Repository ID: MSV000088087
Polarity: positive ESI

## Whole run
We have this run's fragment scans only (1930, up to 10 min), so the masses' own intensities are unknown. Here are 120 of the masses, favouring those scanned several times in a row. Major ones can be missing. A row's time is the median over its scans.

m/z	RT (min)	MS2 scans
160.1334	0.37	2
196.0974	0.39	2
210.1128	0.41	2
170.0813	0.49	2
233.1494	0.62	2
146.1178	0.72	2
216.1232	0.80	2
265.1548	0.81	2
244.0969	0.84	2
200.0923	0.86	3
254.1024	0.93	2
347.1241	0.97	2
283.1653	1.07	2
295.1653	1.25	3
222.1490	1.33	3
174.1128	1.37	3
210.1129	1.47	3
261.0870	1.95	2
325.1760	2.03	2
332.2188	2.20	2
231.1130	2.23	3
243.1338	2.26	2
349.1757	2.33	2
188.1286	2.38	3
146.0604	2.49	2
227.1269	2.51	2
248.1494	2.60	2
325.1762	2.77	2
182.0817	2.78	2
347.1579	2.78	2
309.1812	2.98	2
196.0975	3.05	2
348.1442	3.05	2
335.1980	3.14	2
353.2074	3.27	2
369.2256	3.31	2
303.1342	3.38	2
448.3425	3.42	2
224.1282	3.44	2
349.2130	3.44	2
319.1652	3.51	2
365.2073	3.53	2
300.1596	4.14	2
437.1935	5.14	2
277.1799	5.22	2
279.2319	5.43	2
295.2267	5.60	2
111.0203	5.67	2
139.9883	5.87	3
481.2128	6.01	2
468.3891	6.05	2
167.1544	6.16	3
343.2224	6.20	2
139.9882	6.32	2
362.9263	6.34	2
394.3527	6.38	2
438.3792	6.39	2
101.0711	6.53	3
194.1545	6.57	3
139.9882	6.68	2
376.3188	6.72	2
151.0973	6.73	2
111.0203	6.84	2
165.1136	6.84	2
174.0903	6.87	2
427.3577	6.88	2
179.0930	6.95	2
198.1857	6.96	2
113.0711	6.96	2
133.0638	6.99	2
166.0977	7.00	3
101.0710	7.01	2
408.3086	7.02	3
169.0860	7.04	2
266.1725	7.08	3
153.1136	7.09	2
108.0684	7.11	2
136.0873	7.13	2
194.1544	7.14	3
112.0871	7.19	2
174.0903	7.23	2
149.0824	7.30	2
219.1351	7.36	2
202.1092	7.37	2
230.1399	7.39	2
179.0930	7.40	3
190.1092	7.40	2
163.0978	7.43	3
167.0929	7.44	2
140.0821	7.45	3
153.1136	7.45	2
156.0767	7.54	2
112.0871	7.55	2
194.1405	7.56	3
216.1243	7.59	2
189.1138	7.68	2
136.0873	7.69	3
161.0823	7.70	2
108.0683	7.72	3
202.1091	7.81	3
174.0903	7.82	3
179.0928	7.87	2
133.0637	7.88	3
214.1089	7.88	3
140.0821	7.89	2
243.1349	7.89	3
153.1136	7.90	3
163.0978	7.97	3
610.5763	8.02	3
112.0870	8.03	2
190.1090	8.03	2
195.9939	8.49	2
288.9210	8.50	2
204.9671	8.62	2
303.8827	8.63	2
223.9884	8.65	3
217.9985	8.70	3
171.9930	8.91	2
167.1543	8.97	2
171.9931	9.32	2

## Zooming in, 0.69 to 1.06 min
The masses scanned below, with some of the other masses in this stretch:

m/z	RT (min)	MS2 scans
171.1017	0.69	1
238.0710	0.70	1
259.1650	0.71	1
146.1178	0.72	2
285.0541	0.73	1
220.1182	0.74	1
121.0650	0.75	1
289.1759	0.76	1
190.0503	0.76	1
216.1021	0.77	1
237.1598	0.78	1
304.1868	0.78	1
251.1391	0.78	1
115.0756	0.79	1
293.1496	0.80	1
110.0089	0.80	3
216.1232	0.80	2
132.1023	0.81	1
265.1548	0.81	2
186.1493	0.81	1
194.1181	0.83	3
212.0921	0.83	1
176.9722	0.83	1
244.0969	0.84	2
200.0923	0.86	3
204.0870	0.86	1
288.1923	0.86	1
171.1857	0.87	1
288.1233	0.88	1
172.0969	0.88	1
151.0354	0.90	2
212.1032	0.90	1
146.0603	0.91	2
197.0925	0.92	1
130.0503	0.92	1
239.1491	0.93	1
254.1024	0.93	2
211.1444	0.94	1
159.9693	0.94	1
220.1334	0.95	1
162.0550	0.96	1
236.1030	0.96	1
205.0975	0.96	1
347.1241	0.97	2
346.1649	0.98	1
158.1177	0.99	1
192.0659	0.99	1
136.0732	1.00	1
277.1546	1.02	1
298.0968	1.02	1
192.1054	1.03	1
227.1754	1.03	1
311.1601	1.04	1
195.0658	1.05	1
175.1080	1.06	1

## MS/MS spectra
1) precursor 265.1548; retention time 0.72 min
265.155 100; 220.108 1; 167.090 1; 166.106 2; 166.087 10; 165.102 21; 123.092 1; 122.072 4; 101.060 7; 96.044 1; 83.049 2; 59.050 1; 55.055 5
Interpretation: Ion formula C14H21N2O3+; adduct and structure open. Estimated probability 0.99.

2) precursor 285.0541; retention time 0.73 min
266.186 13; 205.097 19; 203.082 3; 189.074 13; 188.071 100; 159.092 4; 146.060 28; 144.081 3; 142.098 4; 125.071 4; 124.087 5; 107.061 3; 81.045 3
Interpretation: Fragments: 205.097 C11H13N2O2+, 188.071 C11H10NO2+, 146.060 C9H8NO+. [M+H]+ of C11H12N2O5S; best candidate, uncertain: 3-(1H-indol-3-yl)-2-(sulfoamino)propanoic acid, O=C(O)C(Cc1c[nH]c2ccccc12)NS(=O)(=O)O. Estimated probability 0.69.
Ranked candidates for C11H12N2O5S [M+H]+: 3-(1H-indol-3-yl)-2-(sulfoamino)propanoic acid, O=C(O)C(Cc1c[nH]c2ccccc12)NS(=O)(=O)O 0.69; something else 0.31

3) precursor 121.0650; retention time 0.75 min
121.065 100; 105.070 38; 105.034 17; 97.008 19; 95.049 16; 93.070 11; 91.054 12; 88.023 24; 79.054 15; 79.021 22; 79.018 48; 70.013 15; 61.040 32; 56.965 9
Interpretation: Ion formula C8H9O+; adduct and structure open.

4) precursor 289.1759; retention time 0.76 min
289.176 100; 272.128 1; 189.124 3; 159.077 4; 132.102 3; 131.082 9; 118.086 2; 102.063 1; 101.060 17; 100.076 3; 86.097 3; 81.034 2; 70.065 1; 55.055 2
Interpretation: Ion formula C13H25N2O5+; adduct and structure open. Estimated probability 1.00.

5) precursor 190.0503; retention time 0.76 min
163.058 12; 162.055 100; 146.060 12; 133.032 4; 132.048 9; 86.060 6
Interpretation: Assigned product ions: 162.055 C9H8NO2+, 146.060 C9H8NO+. [M+H]+ of C10H7NO3; best candidate, uncertain: Kynurenic acid, O=C(O)c1cc(=O)c2ccccc2[nH]1. Estimated probability 0.57. Likely class: Quinolines and derivatives.
Ranked candidates for C10H7NO3 [M+H]+: Kynurenic acid, O=C(O)c1cc(=O)c2ccccc2[nH]1 0.57; 8-hydroxy-2-quinolinecarboxylic acid, O=C(O)c1ccc2cccc(O)c2n1 0.05; something else 0.38

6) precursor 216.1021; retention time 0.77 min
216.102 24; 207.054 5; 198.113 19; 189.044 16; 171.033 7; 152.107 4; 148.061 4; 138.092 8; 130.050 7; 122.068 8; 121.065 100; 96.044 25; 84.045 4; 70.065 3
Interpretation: Ion formula probably C13H14NO2+. Estimated probability 0.80.

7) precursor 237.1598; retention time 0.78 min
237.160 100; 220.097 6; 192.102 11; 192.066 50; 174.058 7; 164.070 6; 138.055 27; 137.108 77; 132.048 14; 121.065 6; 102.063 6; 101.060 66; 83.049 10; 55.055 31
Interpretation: Ion formula C13H21N2O2+; adduct and structure open. This scan alone may not settle the call. Estimated probability 0.97.

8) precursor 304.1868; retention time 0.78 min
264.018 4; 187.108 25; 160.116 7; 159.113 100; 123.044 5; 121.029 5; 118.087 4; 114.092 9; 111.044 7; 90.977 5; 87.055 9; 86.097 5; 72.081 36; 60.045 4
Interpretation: Fragments: 187.108 C8H15N2O3+, 159.113 C7H15N2O2+, 72.081 C4H10N+. [M+H]+ of C13H25N3O5; a weak lead is Ser-Val-Val, CC(C)C(NC(=O)C(NC(=O)C(N)CO)C(C)C)C(=O)O or something close to it. Estimated probability 0.64.

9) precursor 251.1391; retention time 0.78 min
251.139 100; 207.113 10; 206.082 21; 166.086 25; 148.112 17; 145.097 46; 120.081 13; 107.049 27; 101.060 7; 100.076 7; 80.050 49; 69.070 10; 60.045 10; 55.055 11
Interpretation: Peaks explained: 166.086 C9H12NO2+, 145.097 C6H13N2O2+, 107.049 C7H7O+, 80.050 C5H6N+. Ion formula C13H19N2O3+; adduct and structure open. Estimated probability 0.99.

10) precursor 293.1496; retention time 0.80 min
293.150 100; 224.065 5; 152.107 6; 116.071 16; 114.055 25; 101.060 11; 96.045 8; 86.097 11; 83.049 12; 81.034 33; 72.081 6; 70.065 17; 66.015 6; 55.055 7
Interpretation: Ion formula probably C15H21N2O4+. Estimated probability 0.63.

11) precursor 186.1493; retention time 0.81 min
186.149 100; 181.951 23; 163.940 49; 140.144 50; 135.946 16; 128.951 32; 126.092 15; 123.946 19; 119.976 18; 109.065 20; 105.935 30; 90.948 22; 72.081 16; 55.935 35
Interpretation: C10H20NO2+; most likely C10H19NO2 as [M+H]+. No structure assigned. Much of the strong signal is not assigned to this ion.

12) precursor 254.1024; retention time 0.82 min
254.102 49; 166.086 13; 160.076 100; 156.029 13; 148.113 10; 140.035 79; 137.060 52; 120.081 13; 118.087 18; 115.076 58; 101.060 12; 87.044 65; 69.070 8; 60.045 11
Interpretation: C12H16NO5+; most likely C12H15NO5 as [M+H]+. No structure assigned. Estimated probability 0.81.

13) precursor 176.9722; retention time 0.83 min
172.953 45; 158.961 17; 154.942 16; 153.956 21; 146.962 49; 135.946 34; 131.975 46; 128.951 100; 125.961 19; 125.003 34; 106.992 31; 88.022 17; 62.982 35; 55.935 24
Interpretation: Likely inorganic or metal-containing ion. Estimated probability 0.80.

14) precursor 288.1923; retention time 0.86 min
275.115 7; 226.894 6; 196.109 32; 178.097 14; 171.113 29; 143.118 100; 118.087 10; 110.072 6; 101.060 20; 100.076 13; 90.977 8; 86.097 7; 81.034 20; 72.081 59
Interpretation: [M+H]+ of C13H25N3O4; a weak lead is Ala-Val-Val, CC(N)C(=O)NC(C(=O)NC(C(=O)O)C(C)C)C(C)C or something close to it. Estimated probability 0.58.

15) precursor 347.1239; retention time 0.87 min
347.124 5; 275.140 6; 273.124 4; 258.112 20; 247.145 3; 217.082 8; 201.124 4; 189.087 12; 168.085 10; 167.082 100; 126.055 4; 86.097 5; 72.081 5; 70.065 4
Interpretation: C17H19N2O6+; most likely C17H18N2O6 as [M+H]+. No structure assigned. Estimated probability 0.74.

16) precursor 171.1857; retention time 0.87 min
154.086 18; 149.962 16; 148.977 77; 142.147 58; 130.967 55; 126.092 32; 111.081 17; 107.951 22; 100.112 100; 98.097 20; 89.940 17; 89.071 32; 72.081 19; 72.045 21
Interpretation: C10H23N2+; most likely C10H22N2 as [M+H]+. No structure assigned. Much of the strong signal is not assigned to this ion.

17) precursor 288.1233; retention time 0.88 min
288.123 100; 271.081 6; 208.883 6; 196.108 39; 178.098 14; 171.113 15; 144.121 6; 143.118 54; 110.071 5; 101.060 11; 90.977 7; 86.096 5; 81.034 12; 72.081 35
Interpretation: Ion formula probably C16H18NO4+. This scan alone may not settle the call.

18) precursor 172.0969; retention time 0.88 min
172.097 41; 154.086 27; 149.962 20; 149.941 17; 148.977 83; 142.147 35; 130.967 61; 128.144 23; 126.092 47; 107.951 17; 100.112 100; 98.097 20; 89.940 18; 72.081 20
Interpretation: C8H14NO3+; most likely C8H13NO3 as [M+H]+. No structure assigned. Much of the strong signal is not assigned to this ion.

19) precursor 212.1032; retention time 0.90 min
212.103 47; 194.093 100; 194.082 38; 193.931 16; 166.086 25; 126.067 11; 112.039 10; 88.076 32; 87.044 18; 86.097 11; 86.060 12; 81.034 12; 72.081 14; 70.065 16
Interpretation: C9H14N3O3+; most likely C9H13N3O3 as [M+H]+. No structure assigned. This scan alone may not settle the call. Estimated probability 0.78.

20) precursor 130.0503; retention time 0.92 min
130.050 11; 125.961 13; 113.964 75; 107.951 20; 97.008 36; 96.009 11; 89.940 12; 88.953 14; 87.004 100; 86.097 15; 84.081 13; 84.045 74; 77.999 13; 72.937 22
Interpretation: Ion formula C5H8NO3+; adduct and structure open. May be an in-source fragment. Much of the strong signal is not assigned to this ion.

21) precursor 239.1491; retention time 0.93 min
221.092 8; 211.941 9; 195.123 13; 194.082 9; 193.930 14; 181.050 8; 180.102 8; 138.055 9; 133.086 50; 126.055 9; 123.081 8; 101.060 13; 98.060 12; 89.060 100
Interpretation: [M+H]+ of C10H22O6; a weak lead is pentaethylene glycol, OCCOCCOCCOCCOCCO or something close to it. Estimated probability 0.65.
Ranked candidates for C10H22O6 [M+H]+: pentaethylene glycol, OCCOCCOCCOCCOCCO 0.43; something else 0.57

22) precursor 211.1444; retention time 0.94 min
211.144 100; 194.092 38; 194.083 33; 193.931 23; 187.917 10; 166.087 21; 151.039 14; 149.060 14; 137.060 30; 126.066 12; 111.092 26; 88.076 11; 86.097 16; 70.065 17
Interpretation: Ion formula probably C11H19N2O2+. Estimated probability 0.87.

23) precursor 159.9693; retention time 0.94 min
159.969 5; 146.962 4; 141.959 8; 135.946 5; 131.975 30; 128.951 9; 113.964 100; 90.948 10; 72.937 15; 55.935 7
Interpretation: Likely inorganic or metal-containing ion. Estimated probability 0.80.

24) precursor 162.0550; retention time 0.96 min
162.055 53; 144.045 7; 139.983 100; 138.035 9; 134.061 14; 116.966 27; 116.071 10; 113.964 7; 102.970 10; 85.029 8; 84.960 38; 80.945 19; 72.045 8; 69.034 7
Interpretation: Likely magnesium adduct ion: MgC3H12N3OS+. Estimated probability 0.56.

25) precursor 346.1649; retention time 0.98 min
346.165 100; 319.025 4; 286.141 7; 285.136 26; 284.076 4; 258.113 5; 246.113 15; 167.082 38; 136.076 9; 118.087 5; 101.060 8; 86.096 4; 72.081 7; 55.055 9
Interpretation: Ion formula probably C19H24NO5+. This scan alone may not settle the call. Estimated probability 0.71.

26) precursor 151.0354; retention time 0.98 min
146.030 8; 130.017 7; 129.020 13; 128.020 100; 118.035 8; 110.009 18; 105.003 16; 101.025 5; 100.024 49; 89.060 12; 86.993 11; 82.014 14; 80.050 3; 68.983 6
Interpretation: Likely magnesium adduct ion: MgC5H7N2O2+. Estimated probability 0.79.

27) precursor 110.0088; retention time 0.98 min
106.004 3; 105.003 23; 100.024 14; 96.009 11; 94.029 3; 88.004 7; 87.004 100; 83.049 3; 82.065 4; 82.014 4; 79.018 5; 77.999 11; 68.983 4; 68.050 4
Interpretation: Likely magnesium adduct ion: MgC3H4NO2+. Estimated probability 0.94.

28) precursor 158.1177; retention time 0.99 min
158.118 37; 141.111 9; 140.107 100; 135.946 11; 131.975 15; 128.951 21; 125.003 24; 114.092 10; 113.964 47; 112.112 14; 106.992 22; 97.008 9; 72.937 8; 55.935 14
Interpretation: Ion formula C8H16NO2+; adduct and structure open. Much of the strong signal is not assigned to this ion.

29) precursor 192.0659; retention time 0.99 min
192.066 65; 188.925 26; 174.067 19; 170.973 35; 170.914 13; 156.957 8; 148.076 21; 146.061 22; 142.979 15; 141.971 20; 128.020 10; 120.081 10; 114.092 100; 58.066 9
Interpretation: Ion formula C10H10NO3+; adduct and structure open. This scan alone may not settle the call. Much of the strong signal is not assigned to this ion.

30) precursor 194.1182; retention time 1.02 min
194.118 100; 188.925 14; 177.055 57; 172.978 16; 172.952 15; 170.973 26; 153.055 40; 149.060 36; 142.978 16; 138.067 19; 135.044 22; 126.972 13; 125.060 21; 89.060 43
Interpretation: Ion formula C11H16NO2+; adduct and structure open. This scan alone may not settle the call.

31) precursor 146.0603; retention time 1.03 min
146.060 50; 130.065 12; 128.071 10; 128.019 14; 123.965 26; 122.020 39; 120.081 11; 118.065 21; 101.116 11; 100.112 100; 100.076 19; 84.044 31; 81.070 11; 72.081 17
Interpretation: Ion formula C9H8NO+; adduct and structure open. This scan alone may not settle the call. Much of the strong signal is not assigned to this ion.

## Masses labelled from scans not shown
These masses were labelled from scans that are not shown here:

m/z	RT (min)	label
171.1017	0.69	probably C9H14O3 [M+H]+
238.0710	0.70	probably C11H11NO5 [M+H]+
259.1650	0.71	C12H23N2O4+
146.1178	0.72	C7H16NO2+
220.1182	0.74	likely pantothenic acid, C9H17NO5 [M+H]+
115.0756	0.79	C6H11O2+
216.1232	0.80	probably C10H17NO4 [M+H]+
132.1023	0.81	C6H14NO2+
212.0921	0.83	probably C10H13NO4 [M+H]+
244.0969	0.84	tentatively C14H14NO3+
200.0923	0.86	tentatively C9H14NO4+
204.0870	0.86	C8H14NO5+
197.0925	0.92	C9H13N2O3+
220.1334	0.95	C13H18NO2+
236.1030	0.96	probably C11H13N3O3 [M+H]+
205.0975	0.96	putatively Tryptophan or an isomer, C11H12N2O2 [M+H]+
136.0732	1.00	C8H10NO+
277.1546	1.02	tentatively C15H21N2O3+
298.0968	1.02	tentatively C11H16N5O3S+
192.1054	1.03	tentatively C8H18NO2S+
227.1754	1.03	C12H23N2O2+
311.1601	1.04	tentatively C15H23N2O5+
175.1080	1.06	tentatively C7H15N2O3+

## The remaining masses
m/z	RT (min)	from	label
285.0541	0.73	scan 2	tentatively 3-(1H-indol-3-yl)-2-(sulfoamino)propanoic acid, C11H12N2O5S [M+H]+
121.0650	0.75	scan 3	probably C8H9O+
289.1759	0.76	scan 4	C13H25N2O5+
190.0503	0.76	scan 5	tentatively Kynurenic acid, C10H7NO3 [M+H]+
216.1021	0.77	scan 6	tentatively C13H14NO2+
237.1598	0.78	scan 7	probably C13H21N2O2+
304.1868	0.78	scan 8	tentatively Ser-Val-Val or an isomer, C13H25N3O5 [M+H]+
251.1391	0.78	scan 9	C13H19N2O3+
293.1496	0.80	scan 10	tentatively C15H21N2O4+
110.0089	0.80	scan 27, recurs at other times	probably a magnesium adduct ion (perhaps background, or a peak's tail)
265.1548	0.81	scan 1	C14H21N2O3+
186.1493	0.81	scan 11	probably C10H19NO2 [M+H]+ (the spectrum may be mixed)
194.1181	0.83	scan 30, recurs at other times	probably C11H16NO2+ (perhaps background, or a peak's tail)
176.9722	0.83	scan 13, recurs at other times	probably an inorganic or metal-containing ion (perhaps background, or a peak's tail)
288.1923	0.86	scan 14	tentatively Ala-Val-Val or an isomer, C13H25N3O4 [M+H]+
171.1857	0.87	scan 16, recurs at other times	probably C10H22N2 [M+H]+ (the spectrum may be mixed) (perhaps background, or a peak's tail)
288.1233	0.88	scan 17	tentatively C16H18NO4+
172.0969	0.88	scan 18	probably C8H13NO3 [M+H]+ (the spectrum may be mixed)
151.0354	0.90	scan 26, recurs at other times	probably a magnesium adduct ion (perhaps background, or a peak's tail)
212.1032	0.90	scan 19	probably C9H13N3O3 [M+H]+
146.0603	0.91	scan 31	probably C9H8NO+ (the spectrum may be mixed)
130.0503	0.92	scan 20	probably C5H8NO3+ (the spectrum may be mixed)
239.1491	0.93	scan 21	tentatively pentaethylene glycol or an isomer, C10H22O6 [M+H]+, usually a lab contaminant
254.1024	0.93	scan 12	probably C12H15NO5 [M+H]+
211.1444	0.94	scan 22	tentatively C11H19N2O2+
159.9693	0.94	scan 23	probably an inorganic or metal-containing ion
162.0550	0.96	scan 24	probably a magnesium adduct ion
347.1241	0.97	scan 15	probably C17H18N2O6 [M+H]+
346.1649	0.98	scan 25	tentatively C19H24NO5+
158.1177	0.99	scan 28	probably C8H16NO2+ (the spectrum may be mixed)
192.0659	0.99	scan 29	probably C10H10NO3+ (the spectrum may be mixed)
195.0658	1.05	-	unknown